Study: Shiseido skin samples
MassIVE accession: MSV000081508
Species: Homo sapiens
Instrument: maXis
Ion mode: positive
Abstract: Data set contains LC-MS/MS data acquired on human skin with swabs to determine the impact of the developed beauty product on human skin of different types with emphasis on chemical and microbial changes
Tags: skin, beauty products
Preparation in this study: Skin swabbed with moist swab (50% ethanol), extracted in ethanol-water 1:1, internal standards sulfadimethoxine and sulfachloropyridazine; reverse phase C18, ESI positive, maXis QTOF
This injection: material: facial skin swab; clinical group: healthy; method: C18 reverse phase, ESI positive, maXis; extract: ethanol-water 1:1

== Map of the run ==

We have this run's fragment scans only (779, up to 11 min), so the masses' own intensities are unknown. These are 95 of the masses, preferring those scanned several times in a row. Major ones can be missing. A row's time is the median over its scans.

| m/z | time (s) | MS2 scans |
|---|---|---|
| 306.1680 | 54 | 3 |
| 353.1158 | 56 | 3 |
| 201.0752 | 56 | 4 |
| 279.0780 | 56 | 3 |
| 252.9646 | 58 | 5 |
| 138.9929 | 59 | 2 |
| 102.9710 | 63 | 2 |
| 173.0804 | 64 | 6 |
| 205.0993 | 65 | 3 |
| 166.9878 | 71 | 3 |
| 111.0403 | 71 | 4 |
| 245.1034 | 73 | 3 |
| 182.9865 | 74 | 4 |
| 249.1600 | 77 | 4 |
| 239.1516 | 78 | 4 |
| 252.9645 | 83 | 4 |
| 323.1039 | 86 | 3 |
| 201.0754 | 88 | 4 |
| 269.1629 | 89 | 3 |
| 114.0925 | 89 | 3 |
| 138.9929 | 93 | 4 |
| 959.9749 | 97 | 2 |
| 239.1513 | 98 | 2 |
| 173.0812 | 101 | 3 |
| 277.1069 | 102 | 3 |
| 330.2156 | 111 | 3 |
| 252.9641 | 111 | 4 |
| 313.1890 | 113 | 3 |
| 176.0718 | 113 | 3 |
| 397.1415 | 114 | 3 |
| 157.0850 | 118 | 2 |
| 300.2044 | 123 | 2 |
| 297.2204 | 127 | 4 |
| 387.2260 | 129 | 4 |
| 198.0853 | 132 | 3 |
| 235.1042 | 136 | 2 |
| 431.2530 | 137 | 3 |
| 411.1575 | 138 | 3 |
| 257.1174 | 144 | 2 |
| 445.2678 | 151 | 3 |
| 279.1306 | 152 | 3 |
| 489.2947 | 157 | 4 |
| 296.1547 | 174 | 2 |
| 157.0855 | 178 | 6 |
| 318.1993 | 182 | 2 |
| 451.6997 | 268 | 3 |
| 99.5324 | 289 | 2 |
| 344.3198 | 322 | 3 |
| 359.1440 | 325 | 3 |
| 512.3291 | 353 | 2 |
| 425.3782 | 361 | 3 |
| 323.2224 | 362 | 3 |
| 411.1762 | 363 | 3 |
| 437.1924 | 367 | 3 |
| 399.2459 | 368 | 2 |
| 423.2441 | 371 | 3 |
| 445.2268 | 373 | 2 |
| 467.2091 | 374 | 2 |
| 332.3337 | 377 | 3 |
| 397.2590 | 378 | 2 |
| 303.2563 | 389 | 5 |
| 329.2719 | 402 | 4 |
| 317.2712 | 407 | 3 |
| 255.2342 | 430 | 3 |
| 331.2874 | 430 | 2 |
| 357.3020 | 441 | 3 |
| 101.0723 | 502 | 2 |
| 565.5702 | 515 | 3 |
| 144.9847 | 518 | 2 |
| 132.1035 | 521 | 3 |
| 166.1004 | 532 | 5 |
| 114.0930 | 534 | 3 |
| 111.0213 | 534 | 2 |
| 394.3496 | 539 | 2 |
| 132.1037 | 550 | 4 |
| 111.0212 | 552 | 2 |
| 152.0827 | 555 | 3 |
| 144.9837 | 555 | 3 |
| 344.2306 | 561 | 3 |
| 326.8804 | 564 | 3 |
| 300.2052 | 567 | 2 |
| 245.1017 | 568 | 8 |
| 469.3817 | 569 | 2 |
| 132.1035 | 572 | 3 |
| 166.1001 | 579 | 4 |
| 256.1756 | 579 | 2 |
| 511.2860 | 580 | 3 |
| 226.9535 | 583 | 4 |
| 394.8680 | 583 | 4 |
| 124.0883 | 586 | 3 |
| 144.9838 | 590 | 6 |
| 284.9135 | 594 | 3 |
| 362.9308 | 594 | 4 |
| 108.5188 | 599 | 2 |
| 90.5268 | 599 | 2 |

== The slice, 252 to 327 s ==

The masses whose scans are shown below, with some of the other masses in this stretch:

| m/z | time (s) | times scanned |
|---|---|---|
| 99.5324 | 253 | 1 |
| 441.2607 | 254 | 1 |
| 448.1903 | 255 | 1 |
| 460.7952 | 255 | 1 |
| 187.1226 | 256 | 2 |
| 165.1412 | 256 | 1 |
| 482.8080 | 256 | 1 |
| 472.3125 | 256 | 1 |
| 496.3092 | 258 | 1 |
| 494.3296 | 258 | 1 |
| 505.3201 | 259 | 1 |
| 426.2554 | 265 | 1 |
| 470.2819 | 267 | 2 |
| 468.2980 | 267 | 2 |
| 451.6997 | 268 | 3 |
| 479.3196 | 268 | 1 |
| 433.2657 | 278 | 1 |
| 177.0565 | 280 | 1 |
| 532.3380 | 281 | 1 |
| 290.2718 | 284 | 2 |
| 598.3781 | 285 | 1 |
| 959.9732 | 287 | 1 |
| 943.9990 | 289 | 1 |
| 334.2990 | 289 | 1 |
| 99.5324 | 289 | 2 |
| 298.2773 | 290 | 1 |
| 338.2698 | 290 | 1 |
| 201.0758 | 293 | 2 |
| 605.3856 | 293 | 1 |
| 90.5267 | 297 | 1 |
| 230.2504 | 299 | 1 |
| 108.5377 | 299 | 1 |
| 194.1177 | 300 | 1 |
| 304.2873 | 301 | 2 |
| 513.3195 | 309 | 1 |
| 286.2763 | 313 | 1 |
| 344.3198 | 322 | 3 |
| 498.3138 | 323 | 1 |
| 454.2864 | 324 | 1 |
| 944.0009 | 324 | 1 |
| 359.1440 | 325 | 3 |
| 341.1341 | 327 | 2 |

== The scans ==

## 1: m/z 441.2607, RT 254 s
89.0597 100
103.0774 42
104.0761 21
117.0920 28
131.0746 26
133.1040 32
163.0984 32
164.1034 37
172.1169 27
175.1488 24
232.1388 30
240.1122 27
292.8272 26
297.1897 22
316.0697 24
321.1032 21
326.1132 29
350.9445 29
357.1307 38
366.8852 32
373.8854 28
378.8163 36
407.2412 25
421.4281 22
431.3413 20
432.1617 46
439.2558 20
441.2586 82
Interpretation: Small ions: 103.0774 C5H11O2+, 89.0597 C4H9O2+. Commonly read as 89.0597 (polyethylene glycol unit), though other structures fit. No confident formula. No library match.

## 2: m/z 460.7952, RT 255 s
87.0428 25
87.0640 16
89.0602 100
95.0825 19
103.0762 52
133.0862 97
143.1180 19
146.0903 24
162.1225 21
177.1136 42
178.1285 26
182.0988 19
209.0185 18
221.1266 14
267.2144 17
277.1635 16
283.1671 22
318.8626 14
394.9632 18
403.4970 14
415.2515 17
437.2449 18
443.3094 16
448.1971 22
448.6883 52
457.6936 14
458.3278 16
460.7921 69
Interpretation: Small ions: 162.1225 C6H16N3O2+, 89.0602 C4H9O2+, 87.0428 C4H7O2+. Commonly read as 89.0602 (polyethylene glycol unit), though other structures fit. No confident formula. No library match.

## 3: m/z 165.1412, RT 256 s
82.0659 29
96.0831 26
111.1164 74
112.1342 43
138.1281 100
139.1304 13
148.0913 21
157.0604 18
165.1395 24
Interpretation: Small ions: 82.0659 C5H8N+. No confident formula. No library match.

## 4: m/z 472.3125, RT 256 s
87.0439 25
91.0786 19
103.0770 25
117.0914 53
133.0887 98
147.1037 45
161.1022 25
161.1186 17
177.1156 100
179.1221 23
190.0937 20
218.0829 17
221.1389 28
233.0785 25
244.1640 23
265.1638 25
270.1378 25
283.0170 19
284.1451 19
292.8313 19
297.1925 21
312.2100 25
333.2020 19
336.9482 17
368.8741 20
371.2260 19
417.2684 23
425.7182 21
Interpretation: Small ions: 103.0770 C5H11O2+, 87.0439 C4H7O2+. No confident formula. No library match.

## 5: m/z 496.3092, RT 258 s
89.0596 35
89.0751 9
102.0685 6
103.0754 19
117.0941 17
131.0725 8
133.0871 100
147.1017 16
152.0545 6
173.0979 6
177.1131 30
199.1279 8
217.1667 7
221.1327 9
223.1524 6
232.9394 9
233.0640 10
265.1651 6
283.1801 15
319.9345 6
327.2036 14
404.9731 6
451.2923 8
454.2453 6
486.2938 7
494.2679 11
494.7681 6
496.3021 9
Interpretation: Ion formula probably C24H42N5O6+. The call may need more than this one scan.
Peak assignments:
  103.0754 C5H11O2+
  147.1017 C7H15O3+
  152.0545 C4H10NO5+
  173.0979 C12H13O+
  217.1667 C9H21N4O2+
  221.1327 C17H17+
  283.1801 C13H23N4O3+
  327.2036 C15H27N4O4+ loss of C9H15NO2
  451.2923 C23H39N4O5+ loss of CH3NO

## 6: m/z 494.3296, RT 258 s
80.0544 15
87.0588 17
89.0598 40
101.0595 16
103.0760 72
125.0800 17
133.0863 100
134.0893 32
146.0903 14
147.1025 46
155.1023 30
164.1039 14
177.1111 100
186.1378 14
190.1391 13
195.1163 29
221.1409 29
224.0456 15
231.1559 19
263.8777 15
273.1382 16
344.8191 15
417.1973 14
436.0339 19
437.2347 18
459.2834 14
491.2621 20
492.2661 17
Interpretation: Small ions: 89.0598 C4H9O2+. Commonly read as 89.0598 (polyethylene glycol unit), though other structures fit. No confident formula. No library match.

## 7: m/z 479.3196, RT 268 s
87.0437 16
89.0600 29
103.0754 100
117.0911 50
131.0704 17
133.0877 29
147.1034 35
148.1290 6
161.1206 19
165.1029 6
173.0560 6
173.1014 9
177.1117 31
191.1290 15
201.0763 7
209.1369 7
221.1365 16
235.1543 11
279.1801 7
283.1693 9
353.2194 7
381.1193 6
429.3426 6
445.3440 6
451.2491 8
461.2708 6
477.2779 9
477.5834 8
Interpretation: Small ions: 89.0600 C4H9O2+, 87.0437 C4H7O2+. Commonly read as 89.0600 (polyethylene glycol unit), though other structures fit. No confident formula. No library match.

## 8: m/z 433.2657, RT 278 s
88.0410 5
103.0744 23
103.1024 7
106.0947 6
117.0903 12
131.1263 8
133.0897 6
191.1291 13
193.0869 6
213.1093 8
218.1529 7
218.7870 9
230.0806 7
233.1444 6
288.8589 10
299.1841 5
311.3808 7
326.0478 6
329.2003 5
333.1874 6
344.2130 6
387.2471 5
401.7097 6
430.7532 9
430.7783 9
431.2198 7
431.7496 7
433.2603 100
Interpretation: Small ions: 88.0410 C3H6NO2+. No confident formula. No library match.

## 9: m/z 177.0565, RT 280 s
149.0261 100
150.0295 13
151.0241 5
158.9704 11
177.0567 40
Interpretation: Composition C10H9O3+; not identified further. This scan alone may not settle the call. Much of the strong signal is not assigned to this ion.

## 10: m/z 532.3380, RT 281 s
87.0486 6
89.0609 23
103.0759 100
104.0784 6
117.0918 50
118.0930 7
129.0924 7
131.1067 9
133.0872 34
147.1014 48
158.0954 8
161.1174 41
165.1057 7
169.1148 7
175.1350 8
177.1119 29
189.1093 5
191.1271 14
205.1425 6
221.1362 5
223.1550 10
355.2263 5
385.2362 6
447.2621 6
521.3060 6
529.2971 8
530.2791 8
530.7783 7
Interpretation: Small ions: 89.0609 C4H9O2+. Commonly read as 89.0609 (polyethylene glycol unit), though other structures fit. Ranked ion formulas (unconfirmed): C27H51NO7P+, score 0.20; C25H52NNaO7P+, score 0.11. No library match.

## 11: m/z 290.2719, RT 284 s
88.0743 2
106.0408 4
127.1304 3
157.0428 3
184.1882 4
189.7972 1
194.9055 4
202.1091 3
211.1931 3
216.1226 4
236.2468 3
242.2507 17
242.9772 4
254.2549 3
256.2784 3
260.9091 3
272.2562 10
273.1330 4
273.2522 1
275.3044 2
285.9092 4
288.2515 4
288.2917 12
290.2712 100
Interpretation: Composition C16H36NO3+; not identified further. This scan alone may not settle the call.

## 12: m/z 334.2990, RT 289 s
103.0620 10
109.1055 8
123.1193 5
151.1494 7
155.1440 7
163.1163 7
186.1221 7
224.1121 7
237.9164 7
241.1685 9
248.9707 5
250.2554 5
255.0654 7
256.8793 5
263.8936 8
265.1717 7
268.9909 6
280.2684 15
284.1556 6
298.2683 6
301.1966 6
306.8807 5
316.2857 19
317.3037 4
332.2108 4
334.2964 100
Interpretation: Ion formula probably C18H40NO4+. This scan alone may not settle the call.

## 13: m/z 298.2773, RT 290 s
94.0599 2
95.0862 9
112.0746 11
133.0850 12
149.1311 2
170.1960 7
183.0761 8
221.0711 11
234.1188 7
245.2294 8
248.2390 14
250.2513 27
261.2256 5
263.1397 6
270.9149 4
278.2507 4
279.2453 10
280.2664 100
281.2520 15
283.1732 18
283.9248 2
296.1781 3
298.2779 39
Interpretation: Ion formula probably C18H36NO2+.
Peak assignments:
  95.0862 C7H11+
  112.0746 C6H10NO+ loss of C12H26O
  245.2294 C18H29+ loss of 2 H2O + NH3
  248.2390 C17H30N+
  250.2513 C17H32N+ loss of CH4O2
  280.2664 C18H34NO+ loss of H2O
  298.2779 C18H36NO2+ (precursor)

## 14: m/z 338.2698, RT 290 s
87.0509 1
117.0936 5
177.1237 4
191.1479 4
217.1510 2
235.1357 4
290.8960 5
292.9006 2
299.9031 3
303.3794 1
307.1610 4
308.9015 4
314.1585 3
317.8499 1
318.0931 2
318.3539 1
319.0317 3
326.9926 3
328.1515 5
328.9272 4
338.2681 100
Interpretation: Ion formula probably C18H37NNaO3+. This ion alone may not settle the call.

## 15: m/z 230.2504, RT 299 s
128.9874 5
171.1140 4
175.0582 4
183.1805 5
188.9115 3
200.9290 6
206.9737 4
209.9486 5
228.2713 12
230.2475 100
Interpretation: Ion formula probably C14H32NO+. This scan alone may not settle the call.

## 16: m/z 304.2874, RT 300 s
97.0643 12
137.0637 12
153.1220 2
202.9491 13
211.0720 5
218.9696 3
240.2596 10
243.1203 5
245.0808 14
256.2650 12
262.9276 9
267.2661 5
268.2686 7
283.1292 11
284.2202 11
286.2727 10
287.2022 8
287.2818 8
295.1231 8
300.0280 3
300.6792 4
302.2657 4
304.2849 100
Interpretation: Ion formula probably C17H38NO3+. This scan alone may not settle the call.

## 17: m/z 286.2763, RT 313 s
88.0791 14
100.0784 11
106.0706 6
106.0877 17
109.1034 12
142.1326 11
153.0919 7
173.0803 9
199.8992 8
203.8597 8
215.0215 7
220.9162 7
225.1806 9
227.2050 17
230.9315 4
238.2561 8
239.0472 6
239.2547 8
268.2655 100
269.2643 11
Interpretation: Ion C17H36NO2+, likely [M+H]+ of C17H35NO2; structure open.
Peak assignments:
  106.0877 C4H12NO2+ loss of C13H24
  268.2655 C17H34NO+ loss of H2O

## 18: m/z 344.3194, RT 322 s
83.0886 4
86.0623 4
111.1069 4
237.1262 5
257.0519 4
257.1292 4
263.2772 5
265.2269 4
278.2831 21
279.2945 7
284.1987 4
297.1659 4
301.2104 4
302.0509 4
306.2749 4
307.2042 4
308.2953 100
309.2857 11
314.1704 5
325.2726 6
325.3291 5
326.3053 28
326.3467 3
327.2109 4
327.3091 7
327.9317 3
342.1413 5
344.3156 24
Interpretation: Ion formula probably C20H42NO3+.
Peak assignments:
  278.2831 C19H36N+
  308.2953 C20H38NO+ loss of 2 H2O
  326.3053 C20H40NO2+ loss of H2O
  344.3156 C20H42NO3+ (precursor)

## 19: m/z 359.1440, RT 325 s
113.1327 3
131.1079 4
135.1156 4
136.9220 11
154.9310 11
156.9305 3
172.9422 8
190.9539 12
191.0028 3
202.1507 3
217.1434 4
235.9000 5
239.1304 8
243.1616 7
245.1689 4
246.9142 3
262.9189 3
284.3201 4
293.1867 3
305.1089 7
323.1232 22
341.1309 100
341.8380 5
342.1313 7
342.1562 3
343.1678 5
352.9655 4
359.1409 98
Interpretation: Losses from the precursor: H2O to 341.1309, 2 H2O to 323.1232. No confident formula. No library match.

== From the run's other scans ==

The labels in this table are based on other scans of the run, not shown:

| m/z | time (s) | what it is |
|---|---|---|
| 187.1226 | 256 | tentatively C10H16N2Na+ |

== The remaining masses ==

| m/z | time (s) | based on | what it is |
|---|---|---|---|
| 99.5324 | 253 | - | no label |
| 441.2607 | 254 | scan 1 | no label |
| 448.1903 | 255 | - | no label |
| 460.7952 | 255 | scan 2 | no label |
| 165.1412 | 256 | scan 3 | no label |
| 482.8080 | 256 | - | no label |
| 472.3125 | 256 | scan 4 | no label |
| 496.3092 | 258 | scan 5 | tentatively C24H42N5O6+ |
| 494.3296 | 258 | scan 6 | no label |
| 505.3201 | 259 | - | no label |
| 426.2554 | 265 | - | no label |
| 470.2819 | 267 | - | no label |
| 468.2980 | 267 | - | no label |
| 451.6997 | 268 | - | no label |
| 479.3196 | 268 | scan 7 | no label |
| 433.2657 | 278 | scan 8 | no label |
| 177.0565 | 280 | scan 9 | probably C10H9O3+ (the spectrum may be mixed) |
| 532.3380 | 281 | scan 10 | no label |
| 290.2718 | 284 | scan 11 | probably C16H36NO3+ |
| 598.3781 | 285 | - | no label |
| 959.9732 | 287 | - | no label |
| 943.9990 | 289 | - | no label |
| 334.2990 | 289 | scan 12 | tentatively C18H40NO4+ |
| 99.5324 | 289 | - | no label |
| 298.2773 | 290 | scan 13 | tentatively C18H36NO2+ |
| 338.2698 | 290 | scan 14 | tentatively C18H37NNaO3+ |
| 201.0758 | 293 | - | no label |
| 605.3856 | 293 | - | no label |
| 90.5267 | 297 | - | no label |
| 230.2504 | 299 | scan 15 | tentatively C14H32NO+ |
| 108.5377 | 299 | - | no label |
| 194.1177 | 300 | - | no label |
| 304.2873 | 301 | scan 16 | tentatively C17H38NO3+ |
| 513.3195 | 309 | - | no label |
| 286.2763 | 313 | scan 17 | probably C17H35NO2 [M+H]+ |
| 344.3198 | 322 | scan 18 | tentatively C20H42NO3+ |
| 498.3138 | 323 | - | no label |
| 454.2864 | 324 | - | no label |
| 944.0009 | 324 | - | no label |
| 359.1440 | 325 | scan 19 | no label |
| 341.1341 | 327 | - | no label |